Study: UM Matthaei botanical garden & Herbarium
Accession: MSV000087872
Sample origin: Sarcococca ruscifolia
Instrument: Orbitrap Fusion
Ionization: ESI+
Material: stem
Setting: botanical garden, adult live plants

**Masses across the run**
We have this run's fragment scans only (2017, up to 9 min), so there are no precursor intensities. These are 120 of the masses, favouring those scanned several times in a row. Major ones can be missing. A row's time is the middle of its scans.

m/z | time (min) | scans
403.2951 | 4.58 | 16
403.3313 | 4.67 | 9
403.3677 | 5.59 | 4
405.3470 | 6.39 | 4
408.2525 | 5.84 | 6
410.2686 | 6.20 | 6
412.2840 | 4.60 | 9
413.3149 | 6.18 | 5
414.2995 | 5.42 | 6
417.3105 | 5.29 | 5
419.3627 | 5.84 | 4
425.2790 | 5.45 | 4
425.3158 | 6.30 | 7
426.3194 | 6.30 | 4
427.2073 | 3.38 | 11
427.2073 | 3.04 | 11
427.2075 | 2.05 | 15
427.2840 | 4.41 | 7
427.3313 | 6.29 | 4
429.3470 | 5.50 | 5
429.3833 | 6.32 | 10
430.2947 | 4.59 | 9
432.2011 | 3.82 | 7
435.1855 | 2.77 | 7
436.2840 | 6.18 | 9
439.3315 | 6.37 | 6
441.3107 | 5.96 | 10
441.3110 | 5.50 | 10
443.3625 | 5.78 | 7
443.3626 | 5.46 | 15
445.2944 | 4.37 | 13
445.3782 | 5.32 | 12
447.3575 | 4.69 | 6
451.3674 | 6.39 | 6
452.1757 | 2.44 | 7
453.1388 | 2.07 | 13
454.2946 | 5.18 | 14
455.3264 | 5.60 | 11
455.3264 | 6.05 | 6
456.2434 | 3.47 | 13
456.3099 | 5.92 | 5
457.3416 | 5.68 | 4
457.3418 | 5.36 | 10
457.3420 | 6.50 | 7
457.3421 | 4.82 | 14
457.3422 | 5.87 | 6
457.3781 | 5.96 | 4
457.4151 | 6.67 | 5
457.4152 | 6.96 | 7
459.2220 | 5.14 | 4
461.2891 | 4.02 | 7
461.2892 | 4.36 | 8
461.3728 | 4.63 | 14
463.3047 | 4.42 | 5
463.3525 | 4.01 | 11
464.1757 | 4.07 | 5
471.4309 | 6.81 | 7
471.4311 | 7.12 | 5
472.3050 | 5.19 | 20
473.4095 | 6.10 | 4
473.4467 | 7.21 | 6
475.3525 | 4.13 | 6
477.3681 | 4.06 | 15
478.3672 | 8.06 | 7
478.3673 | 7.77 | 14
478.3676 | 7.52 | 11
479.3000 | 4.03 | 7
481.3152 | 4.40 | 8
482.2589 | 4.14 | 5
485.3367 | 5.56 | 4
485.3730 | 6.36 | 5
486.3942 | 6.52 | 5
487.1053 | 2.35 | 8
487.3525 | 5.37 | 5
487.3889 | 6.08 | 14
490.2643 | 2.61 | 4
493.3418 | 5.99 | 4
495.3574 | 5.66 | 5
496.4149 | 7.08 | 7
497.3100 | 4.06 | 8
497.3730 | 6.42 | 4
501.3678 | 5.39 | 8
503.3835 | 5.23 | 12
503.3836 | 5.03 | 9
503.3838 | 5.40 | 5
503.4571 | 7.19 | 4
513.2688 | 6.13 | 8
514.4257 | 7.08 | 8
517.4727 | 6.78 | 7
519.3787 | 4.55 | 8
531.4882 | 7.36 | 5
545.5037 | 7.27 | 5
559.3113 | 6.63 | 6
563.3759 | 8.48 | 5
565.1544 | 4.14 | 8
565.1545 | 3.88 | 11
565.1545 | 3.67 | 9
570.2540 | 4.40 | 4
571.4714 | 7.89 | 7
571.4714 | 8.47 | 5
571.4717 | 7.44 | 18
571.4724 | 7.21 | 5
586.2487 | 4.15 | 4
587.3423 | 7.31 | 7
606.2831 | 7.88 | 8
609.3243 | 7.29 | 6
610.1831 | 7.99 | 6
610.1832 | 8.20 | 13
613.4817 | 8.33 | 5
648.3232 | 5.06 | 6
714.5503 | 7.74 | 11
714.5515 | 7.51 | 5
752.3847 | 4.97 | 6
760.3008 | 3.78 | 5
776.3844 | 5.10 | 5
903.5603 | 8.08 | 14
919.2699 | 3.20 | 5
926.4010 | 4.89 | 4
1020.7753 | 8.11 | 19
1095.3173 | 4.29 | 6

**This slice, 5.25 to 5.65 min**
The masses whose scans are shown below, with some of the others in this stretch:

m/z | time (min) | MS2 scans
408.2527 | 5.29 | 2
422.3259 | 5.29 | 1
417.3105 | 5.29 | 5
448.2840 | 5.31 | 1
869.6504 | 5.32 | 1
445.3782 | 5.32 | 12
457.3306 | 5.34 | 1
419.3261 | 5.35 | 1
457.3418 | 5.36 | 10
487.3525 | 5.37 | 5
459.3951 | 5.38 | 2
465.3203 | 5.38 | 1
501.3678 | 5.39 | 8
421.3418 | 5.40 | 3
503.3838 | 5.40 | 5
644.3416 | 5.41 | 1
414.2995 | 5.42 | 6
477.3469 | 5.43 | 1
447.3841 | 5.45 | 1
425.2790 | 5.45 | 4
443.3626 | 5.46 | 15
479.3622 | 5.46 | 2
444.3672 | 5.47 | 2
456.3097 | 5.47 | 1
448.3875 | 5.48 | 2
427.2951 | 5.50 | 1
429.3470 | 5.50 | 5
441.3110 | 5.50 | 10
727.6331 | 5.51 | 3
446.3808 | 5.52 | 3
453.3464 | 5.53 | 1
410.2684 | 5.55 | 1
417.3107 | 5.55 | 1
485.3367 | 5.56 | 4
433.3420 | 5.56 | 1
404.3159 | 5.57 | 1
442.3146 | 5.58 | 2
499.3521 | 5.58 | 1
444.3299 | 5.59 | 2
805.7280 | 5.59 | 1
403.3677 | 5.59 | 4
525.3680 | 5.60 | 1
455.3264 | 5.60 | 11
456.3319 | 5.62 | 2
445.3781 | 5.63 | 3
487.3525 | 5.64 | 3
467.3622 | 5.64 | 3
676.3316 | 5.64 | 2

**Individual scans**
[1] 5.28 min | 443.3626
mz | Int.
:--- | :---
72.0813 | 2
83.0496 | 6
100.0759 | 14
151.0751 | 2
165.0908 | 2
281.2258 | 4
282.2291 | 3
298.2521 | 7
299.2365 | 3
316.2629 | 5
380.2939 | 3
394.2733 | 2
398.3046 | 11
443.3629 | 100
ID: C28H47N2O2+; most likely C28H46N2O2 as [M+H]+. No structure assigned. Likely class: Steroids and steroid derivatives.
Peak assignments:
443.3629 C28H47N2O2+ (precursor)
398.3046 C26H40NO2+ loss of C2H7N
380.2939 C26H38NO+
316.2629 C21H34NO+ loss of C7H13NO
299.2365 C21H31O+ loss of C7H16N2O
298.2521 C21H32N+ loss of C7H15NO2
281.2258 C21H29+ loss of C7H18N2O2
165.0908 C10H13O2+
151.0751 C9H11O2+
100.0759 C5H10NO+
83.0496 C5H7O+
72.0813 C4H10N+
Ranked candidates for C28H46N2O2 [M+H]+:
0.05 CC(C)=CC(=O)NC1CCC2(C)C(CCC3C2CCC2(C)C3CCC2C(C)N(C)C)C1=O (in silico)
0.04 CC(C)=CC(=O)NC1CCC2(C)C(=CCC3C2CCC2(C)C3CC(O)C2C(C)N(C)C)C1
0.03 CC(C)=CC(=O)NC1CC2CCC3C4=CCC(C(C)N(C)C)C4(C)CCC3C2(C)CC1O (in silico)
0.88 none of these

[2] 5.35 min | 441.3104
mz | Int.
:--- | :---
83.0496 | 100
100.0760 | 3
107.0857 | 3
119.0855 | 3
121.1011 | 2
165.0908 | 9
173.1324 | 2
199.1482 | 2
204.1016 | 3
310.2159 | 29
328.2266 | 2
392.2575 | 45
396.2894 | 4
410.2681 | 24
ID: C27H41N2O3+; most likely C27H40N2O3 as [M+H]+. No structure assigned. Likely class: Steroids and steroid derivatives.
Peak assignments:
410.2681 C26H36NO3+ loss of CH5N
392.2575 C26H34NO2+
310.2159 C21H28NO+ loss of C6H13NO2
165.0908 C10H13O2+
83.0496 C5H7O+

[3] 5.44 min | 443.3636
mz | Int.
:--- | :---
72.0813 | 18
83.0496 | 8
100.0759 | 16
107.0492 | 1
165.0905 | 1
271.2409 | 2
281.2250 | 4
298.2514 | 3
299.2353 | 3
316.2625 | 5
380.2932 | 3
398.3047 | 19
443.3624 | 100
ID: C28H47N2O2+; most likely C28H46N2O2 as [M+H]+. No structure assigned. Likely class: Steroids and steroid derivatives.
Peak assignments:
443.3624 C28H47N2O2+ (precursor)
398.3047 C26H40NO2+ loss of C2H7N
316.2625 C21H34NO+ loss of C7H13NO
165.0905 C10H13O2+
107.0492 C7H7O+
100.0759 C5H10NO+
83.0496 C5H7O+
72.0813 C4H10N+
Ranked candidates for C28H46N2O2 [M+H]+:
0.05 CC(C)=CC(=O)NC1CCC2(C)C(CCC3C2CCC2(C)C3CCC2C(C)N(C)C)C1=O (in silico)
0.04 CC(C)=CC(=O)NC1CCC2(C)C(=CCC3C2CCC2(C)C3CC(O)C2C(C)N(C)C)C1
0.03 CC(C)=CC(=O)NC1CC2CCC3C4=CCC(C(C)N(C)C)C4(C)CCC3C2(C)CC1O (in silico)
0.88 none of these

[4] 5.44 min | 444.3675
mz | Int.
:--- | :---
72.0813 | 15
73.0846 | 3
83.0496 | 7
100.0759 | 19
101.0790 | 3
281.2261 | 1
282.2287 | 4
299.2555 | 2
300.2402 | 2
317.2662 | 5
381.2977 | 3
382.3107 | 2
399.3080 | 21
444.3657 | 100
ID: Ion formula C28H47N2O2+; adduct and structure open. What was isolated is the M+1 isotope of that ion.

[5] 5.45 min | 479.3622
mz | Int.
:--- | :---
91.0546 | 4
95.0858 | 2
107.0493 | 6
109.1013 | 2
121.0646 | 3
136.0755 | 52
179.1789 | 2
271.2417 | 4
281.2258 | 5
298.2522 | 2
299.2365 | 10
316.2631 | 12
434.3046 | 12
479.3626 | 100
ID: C31H47N2O2+; most likely C31H46N2O2 as [M+H]+. No structure assigned. Likely class: Steroids and steroid derivatives.
Peak assignments:
479.3626 C31H47N2O2+ (precursor)
434.3046 C29H40NO2+ loss of C2H7N
316.2631 C21H34NO+ loss of C10H13NO
299.2365 C21H31O+ loss of C10H16N2O
298.2522 C21H32N+ loss of C10H15NO2
281.2258 C21H29+ loss of C10H18N2O2
271.2417 C20H31+
136.0755 C8H10NO+
121.0646 C8H9O+
107.0493 C7H7O+
91.0546 C7H7+
Ranked candidates for C31H46N2O2 [M+H]+:
0.11 CC(C1CCC2C3CCC4C(=O)C(NC(=O)Cc5ccccc5)CCC4(C)C3CCC21C)N(C)C (in silico)
0.89 none of these

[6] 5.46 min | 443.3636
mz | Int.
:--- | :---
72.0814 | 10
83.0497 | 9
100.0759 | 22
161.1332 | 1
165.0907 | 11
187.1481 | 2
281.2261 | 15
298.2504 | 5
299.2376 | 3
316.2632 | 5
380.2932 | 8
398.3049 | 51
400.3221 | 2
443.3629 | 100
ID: C28H47N2O2+; most likely C28H46N2O2 as [M+H]+. No structure assigned. Likely class: Steroids and steroid derivatives.
Peak assignments:
443.3629 C28H47N2O2+ (precursor)
398.3049 C26H40NO2+ loss of C2H7N
316.2632 C21H34NO+ loss of C7H13NO
299.2376 C21H31O+ loss of C7H16N2O
281.2261 C21H29+ loss of C7H18N2O2
165.0907 C10H13O2+
100.0759 C5H10NO+
83.0497 C5H7O+
72.0814 C4H10N+
Ranked candidates for C28H46N2O2 [M+H]+:
0.05 CC(C)=CC(=O)NC1CCC2(C)C(CCC3C2CCC2(C)C3CCC2C(C)N(C)C)C1=O (in silico)
0.04 CC(C)=CC(=O)NC1CCC2(C)C(=CCC3C2CCC2(C)C3CC(O)C2C(C)N(C)C)C1
0.03 CC(C)=CC(=O)NC1CC2CCC3C4=CCC(C(C)N(C)C)C4(C)CCC3C2(C)CC1O (in silico)
0.88 none of these

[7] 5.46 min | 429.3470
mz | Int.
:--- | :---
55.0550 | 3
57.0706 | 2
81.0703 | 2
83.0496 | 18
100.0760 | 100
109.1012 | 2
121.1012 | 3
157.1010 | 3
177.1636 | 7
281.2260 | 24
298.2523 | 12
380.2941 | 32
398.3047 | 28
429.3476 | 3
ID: C27H45N2O2+; most likely C27H44N2O2 as [M+H]+. No structure assigned. Likely class: Steroids and steroid derivatives.
Peak assignments:
429.3476 C27H45N2O2+ (precursor)
398.3047 C26H40NO2+ loss of CH5N
380.2941 C26H38NO+
298.2523 C21H32N+ loss of C6H13NO2
281.2260 C21H29+ loss of C6H16N2O2
177.1636 C13H21+
100.0760 C5H10NO+
83.0496 C5H7O+

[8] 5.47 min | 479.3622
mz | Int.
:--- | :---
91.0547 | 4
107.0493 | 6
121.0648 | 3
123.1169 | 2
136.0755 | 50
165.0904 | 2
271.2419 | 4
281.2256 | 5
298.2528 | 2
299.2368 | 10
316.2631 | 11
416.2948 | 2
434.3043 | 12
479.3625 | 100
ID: C31H47N2O2+; most likely C31H46N2O2 as [M+H]+. No structure assigned. Likely class: Steroids and steroid derivatives.
Peak assignments:
479.3625 C31H47N2O2+ (precursor)
434.3043 C29H40NO2+ loss of C2H7N
316.2631 C21H34NO+ loss of C10H13NO
299.2368 C21H31O+ loss of C10H16N2O
298.2528 C21H32N+ loss of C10H15NO2
281.2256 C21H29+ loss of C10H18N2O2
271.2419 C20H31+
165.0904 C10H13O2+
136.0755 C8H10NO+
123.1169 C9H15+
121.0648 C8H9O+
107.0493 C7H7O+
91.0547 C7H7+
Ranked candidates for C31H46N2O2 [M+H]+:
0.11 CC(C1CCC2C3CCC4C(=O)C(NC(=O)Cc5ccccc5)CCC4(C)C3CCC21C)N(C)C (in silico)
0.89 none of these

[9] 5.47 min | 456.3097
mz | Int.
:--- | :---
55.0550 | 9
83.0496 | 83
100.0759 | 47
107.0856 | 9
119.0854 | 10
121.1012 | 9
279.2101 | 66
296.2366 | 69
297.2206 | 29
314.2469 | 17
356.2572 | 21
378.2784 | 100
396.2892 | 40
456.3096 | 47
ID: Ion formula C28H42NO4+; adduct and structure open. Likely class: Steroids and steroid derivatives.
Peak assignments:
456.3096 C28H42NO4+ (precursor)
396.2892 C26H38NO2+ loss of C2H4O2
378.2784 C26H36NO+ loss of C2H6O3
356.2572 C23H34NO2+ loss of C5H8O2
314.2469 C21H32NO+ loss of C7H10O3
297.2206 C21H29O+ loss of C7H13NO3
296.2366 C21H30N+ loss of C7H12O4
279.2101 C21H27+ loss of C7H15NO4
121.1012 C9H13+
119.0854 C9H11+
107.0856 C8H11+
100.0759 C5H10NO+
83.0496 C5H7O+
55.0550 C4H7+

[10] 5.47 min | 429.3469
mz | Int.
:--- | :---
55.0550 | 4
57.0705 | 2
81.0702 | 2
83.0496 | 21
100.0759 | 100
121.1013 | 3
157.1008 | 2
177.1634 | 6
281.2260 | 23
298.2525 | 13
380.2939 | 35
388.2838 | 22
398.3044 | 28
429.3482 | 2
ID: C27H45N2O2+; most likely C27H44N2O2 as [M+H]+. No structure assigned. Likely class: Steroids and steroid derivatives.
Peak assignments:
429.3482 C27H45N2O2+ (precursor)
398.3044 C26H40NO2+ loss of CH5N
380.2939 C26H38NO+
298.2525 C21H32N+ loss of C6H13NO2
281.2260 C21H29+ loss of C6H16N2O2
177.1634 C13H21+
100.0759 C5H10NO+
83.0496 C5H7O+

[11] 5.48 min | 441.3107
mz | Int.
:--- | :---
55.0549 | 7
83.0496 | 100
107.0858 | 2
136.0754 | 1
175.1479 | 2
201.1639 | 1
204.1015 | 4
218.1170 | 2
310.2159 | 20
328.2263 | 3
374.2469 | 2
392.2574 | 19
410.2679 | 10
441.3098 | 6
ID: C27H41N2O3+; most likely C27H40N2O3 as [M+H]+. No structure assigned. Likely class: Steroids and steroid derivatives.
Peak assignments:
441.3098 C27H41N2O3+ (precursor)
410.2679 C26H36NO3+ loss of CH5N
392.2574 C26H34NO2+
310.2159 C21H28NO+ loss of C6H13NO2
83.0496 C5H7O+
55.0549 C4H7+

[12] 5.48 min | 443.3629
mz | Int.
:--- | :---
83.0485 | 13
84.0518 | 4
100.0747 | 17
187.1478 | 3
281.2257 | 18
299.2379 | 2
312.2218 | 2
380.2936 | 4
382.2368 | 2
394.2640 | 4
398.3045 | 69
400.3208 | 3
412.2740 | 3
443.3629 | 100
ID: C28H47N2O2+; most likely C28H46N2O2 as [M+H]+. No structure assigned. Likely class: Steroids and steroid derivatives.
Peak assignments:
443.3629 C28H47N2O2+ (precursor)
400.3208 C26H42NO2+ loss of C2H5N
398.3045 C26H40NO2+ loss of C2H7N
380.2936 C26H38NO+
281.2257 C21H29+ loss of C7H18N2O2
187.1478 C14H19+
100.0747 C5H10NO+
83.0485 C5H7O+
Ranked candidates for C28H46N2O2 [M+H]+:
0.17 Hookerianamide j, CC(C)=CC(=O)NC1CCC2(C)C(CCC3C4CC=C(C(C)N(C)C)C4(C)CCC32)C1O
0.83 none of these

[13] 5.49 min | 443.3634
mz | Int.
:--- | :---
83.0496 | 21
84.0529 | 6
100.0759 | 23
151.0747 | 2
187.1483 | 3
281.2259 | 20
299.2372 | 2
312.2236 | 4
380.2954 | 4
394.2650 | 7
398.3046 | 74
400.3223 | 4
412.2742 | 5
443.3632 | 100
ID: C28H47N2O2+; most likely C28H46N2O2 as [M+H]+. No structure assigned. Likely class: Steroids and steroid derivatives.
Peak assignments:
443.3632 C28H47N2O2+ (precursor)
398.3046 C26H40NO2+ loss of C2H7N
380.2954 C26H38NO+
281.2259 C21H29+ loss of C7H18N2O2
187.1483 C14H19+
100.0759 C5H10NO+
83.0496 C5H7O+
Ranked candidates for C28H46N2O2 [M+H]+:
0.17 Hookerianamide j, CC(C)=CC(=O)NC1CCC2(C)C(CCC3C4CC=C(C(C)N(C)C)C4(C)CCC32)C1O
0.83 none of these

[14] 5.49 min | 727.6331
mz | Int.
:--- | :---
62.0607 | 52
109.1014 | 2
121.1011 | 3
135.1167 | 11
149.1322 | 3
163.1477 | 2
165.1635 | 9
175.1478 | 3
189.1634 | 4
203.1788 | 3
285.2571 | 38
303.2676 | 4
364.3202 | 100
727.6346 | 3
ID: Possibly a dimer of the ion at 364.3202. Low-mass fragments fit 165.1635 C12H21+, 135.1167 C10H15+.

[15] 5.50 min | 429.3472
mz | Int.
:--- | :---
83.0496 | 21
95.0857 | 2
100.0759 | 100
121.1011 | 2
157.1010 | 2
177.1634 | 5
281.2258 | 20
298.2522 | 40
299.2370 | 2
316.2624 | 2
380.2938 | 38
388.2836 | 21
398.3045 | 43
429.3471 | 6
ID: C27H45N2O2+; most likely C27H44N2O2 as [M+H]+. No structure assigned. Likely class: Steroids and steroid derivatives.
Peak assignments:
429.3471 C27H45N2O2+ (precursor)
398.3045 C26H40NO2+ loss of CH5N
380.2938 C26H38NO+
298.2522 C21H32N+ loss of C6H13NO2
281.2258 C21H29+ loss of C6H16N2O2
177.1634 C13H21+
100.0759 C5H10NO+
83.0496 C5H7O+

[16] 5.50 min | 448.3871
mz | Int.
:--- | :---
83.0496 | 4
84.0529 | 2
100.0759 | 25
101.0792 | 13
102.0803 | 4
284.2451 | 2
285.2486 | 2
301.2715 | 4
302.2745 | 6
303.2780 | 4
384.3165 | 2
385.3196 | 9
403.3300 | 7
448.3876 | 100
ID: Losses from the precursor: C2H7N to 403.3300. Low-mass fragments fit 100.0759 C5H10NO+.

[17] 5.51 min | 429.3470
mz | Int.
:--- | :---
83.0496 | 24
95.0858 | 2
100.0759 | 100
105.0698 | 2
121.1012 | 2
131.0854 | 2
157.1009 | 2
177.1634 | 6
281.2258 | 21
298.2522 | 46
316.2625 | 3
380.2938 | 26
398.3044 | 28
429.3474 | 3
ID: C27H45N2O2+; most likely C27H44N2O2 as [M+H]+. No structure assigned. Likely class: Steroids and steroid derivatives.
Peak assignments:
429.3474 C27H45N2O2+ (precursor)
398.3044 C26H40NO2+ loss of CH5N
380.2938 C26H38NO+
298.2522 C21H32N+ loss of C6H13NO2
281.2258 C21H29+ loss of C6H16N2O2
177.1634 C13H21+
100.0759 C5H10NO+
83.0496 C5H7O+

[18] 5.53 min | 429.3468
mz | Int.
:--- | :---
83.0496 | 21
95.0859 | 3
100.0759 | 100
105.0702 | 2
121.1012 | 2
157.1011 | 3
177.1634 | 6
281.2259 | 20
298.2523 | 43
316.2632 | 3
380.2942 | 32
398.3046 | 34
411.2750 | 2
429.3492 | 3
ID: C27H45N2O2+; most likely C27H44N2O2 as [M+H]+. No structure assigned. Likely class: Steroids and steroid derivatives.
Peak assignments:
429.3492 C27H45N2O2+ (precursor)
398.3046 C26H40NO2+ loss of CH5N
380.2942 C26H38NO+
298.2523 C21H32N+ loss of C6H13NO2
281.2259 C21H29+ loss of C6H16N2O2
177.1634 C13H21+
100.0759 C5H10NO+
83.0496 C5H7O+

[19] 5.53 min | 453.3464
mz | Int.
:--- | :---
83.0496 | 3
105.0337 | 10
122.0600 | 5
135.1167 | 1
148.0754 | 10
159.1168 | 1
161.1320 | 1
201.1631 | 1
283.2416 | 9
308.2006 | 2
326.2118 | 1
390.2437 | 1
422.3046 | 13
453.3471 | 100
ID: Best ion formula, uncertain: C29H45N2O2+.
Peak assignments:
453.3471 C29H45N2O2+ (precursor)
422.3046 C28H40NO2+ loss of CH5N
326.2118 C21H28NO2+ loss of C8H17N
308.2006 C21H26NO+ loss of C8H19NO
283.2416 C21H31+ loss of C8H14N2O2
201.1631 C15H21+
161.1320 C12H17+
159.1168 C12H15+
148.0754 C9H10NO+
135.1167 C10H15+
122.0600 C7H8NO+
105.0337 C7H5O+
83.0496 C5H7O+

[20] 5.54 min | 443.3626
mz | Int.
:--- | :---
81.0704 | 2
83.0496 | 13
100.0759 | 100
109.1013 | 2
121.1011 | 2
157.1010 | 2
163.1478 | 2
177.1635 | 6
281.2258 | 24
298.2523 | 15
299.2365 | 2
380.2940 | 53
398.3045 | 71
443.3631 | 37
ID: C28H47N2O2+; most likely C28H46N2O2 as [M+H]+. No structure assigned. Likely class: Steroids and steroid derivatives.
Peak assignments:
443.3631 C28H47N2O2+ (precursor)
398.3045 C26H40NO2+ loss of C2H7N
380.2940 C26H38NO+
298.2523 C21H32N+ loss of C7H15NO2
281.2258 C21H29+ loss of C7H18N2O2
177.1635 C13H21+
100.0759 C5H10NO+
83.0496 C5H7O+
Ranked candidates for C28H46N2O2 [M+H]+:
0.18 Hookerianamide j, CC(C)=CC(=O)NC1CCC2(C)C(CCC3C4CC=C(C(C)N(C)C)C4(C)CCC32)C1O
0.82 none of these

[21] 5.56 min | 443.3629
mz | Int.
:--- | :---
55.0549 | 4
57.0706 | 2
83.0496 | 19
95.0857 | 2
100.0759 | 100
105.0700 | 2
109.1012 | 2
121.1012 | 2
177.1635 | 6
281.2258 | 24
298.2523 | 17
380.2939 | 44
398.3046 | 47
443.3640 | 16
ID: C28H47N2O2+; most likely C28H46N2O2 as [M+H]+. No structure assigned. Likely class: Steroids and steroid derivatives.
Peak assignments:
443.3640 C28H47N2O2+ (precursor)
398.3046 C26H40NO2+ loss of C2H7N
380.2939 C26H38NO+
298.2523 C21H32N+ loss of C7H15NO2
281.2258 C21H29+ loss of C7H18N2O2
177.1635 C13H21+
100.0759 C5H10NO+
83.0496 C5H7O+
Ranked candidates for C28H46N2O2 [M+H]+:
0.18 Hookerianamide j, CC(C)=CC(=O)NC1CCC2(C)C(CCC3C4CC=C(C(C)N(C)C)C4(C)CCC32)C1O
0.82 none of these

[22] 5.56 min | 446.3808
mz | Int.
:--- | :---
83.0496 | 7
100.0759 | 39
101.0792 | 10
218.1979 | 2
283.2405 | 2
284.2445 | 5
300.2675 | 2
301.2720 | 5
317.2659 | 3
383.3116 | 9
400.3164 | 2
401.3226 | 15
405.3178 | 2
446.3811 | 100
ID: C28H49N2O2+; most likely C28H48N2O2 as [M+H]+. No structure assigned. Likely class: Steroids and steroid derivatives. What was isolated is the M+1 isotope of that ion.

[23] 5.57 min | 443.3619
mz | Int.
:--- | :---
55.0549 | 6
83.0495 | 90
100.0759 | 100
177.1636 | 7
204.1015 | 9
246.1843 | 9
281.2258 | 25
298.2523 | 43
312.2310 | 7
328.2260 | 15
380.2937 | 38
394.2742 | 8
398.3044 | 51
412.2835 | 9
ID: C28H47N2O2+; most likely C28H46N2O2 as [M+H]+. No structure assigned. Likely class: Steroids and steroid derivatives.
Peak assignments:
398.3044 C26H40NO2+ loss of C2H7N
380.2937 C26H38NO+
328.2260 C21H30NO2+ loss of C7H17N
298.2523 C21H32N+ loss of C7H15NO2
281.2258 C21H29+ loss of C7H18N2O2
246.1843 C16H24NO+ loss of C12H23NO
204.1015 C12H14NO2+
177.1636 C13H21+
100.0759 C5H10NO+
83.0495 C5H7O+
55.0549 C4H7+
Ranked candidates for C28H46N2O2 [M+H]+:
0.18 Hookerianamide j, CC(C)=CC(=O)NC1CCC2(C)C(CCC3C4CC=C(C(C)N(C)C)C4(C)CCC32)C1O
0.82 none of these

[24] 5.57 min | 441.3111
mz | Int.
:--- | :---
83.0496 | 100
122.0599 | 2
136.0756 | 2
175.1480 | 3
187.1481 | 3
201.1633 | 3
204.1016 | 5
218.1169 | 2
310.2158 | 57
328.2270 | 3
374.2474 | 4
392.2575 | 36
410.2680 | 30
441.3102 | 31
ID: C27H41N2O3+; most likely C27H40N2O3 as [M+H]+. No structure assigned. Likely class: Steroids and steroid derivatives.
Peak assignments:
441.3102 C27H41N2O3+ (precursor)
410.2680 C26H36NO3+ loss of CH5N
392.2575 C26H34NO2+
310.2158 C21H28NO+ loss of C6H13NO2
204.1016 C12H14NO2+
83.0496 C5H7O+

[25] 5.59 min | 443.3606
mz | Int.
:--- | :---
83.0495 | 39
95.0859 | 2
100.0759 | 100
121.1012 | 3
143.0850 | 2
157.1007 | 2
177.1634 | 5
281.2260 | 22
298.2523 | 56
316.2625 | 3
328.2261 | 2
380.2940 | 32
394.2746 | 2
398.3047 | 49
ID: C28H47N2O2+; most likely C28H46N2O2 as [M+H]+. No structure assigned. Likely class: Steroids and steroid derivatives.
Peak assignments:
398.3047 C26H40NO2+ loss of C2H7N
380.2940 C26H38NO+
298.2523 C21H32N+ loss of C7H15NO2
281.2260 C21H29+ loss of C7H18N2O2
177.1634 C13H21+
100.0759 C5H10NO+
83.0495 C5H7O+
Ranked candidates for C28H46N2O2 [M+H]+:
0.18 Hookerianamide j, CC(C)=CC(=O)NC1CCC2(C)C(CCC3C4CC=C(C(C)N(C)C)C4(C)CCC32)C1O
0.82 none of these

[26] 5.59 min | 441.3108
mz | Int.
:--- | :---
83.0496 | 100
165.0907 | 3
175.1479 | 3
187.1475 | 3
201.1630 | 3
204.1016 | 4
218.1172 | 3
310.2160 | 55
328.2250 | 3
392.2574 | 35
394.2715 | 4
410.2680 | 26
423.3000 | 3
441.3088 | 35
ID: C27H41N2O3+; most likely C27H40N2O3 as [M+H]+. No structure assigned. Likely class: Steroids and steroid derivatives.
Peak assignments:
441.3088 C27H41N2O3+ (precursor)
410.2680 C26H36NO3+ loss of CH5N
392.2574 C26H34NO2+
310.2160 C21H28NO+ loss of C6H13NO2
204.1016 C12H14NO2+
83.0496 C5H7O+

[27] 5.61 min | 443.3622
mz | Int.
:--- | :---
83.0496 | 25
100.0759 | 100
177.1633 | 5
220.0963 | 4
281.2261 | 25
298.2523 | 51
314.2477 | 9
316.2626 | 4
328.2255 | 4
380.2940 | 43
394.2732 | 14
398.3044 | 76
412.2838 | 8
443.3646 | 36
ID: C28H47N2O2+; most likely C28H46N2O2 as [M+H]+. No structure assigned. Likely class: Steroids and steroid derivatives.
Peak assignments:
443.3646 C28H47N2O2+ (precursor)
398.3044 C26H40NO2+ loss of C2H7N
380.2940 C26H38NO+
314.2477 C21H32NO+ loss of C7H15NO
298.2523 C21H32N+ loss of C7H15NO2
281.2261 C21H29+ loss of C7H18N2O2
177.1633 C13H21+
100.0759 C5H10NO+
83.0496 C5H7O+
Ranked candidates for C28H46N2O2 [M+H]+:
0.18 Hookerianamide j, CC(C)=CC(=O)NC1CCC2(C)C(CCC3C4CC=C(C(C)N(C)C)C4(C)CCC32)C1O
0.82 none of these

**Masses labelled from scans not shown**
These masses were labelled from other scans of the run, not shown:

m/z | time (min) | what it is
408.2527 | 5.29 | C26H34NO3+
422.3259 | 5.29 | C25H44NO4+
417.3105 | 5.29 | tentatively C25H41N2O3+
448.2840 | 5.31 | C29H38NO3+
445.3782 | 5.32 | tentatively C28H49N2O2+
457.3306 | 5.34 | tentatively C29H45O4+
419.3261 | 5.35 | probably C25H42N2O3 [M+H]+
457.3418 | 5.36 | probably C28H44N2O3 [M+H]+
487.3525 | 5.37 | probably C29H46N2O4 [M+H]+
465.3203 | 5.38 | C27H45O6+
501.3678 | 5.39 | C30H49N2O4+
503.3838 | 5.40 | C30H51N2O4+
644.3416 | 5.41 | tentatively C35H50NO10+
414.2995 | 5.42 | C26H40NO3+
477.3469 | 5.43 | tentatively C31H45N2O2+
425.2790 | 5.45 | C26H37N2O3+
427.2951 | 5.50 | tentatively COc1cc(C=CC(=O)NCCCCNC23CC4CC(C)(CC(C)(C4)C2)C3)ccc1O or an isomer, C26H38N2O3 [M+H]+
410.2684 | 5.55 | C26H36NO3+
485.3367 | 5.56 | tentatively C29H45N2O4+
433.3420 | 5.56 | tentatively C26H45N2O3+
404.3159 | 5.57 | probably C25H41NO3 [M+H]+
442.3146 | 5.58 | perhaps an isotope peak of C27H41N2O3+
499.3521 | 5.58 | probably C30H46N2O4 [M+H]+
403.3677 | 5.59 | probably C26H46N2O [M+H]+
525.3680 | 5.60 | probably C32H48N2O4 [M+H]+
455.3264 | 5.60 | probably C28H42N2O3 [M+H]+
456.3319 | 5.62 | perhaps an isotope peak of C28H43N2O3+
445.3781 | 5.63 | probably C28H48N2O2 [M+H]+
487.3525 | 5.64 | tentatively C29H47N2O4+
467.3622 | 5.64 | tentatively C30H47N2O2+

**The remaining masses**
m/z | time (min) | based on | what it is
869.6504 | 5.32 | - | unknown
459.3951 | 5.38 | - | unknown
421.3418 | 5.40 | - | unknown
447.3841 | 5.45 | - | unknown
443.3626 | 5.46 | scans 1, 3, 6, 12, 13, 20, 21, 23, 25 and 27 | probably C28H46N2O2 [M+H]+
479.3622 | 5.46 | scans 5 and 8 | probably C31H46N2O2 [M+H]+
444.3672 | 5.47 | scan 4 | perhaps an isotope peak of C28H47N2O2+
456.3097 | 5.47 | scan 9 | C28H42NO4+
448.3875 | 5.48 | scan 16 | unknown
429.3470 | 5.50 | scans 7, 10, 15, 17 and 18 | probably C27H44N2O2 [M+H]+
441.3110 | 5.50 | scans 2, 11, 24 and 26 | probably C27H40N2O3 [M+H]+
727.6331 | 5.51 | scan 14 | unknown
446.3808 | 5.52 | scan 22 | perhaps an isotope peak of C28H49N2O2+
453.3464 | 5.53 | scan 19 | tentatively C29H45N2O2+
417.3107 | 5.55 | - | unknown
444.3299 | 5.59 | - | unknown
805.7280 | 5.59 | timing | probably [2M+H]+ of the molecule that gives 403.3677 (C26H46N2O)
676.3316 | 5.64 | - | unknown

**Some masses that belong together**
- At 5.59 min, 2 masses probably come from one molecule, C26H46N2O: 403.3677 [M+H]+ and 805.7280 [2M+H]+.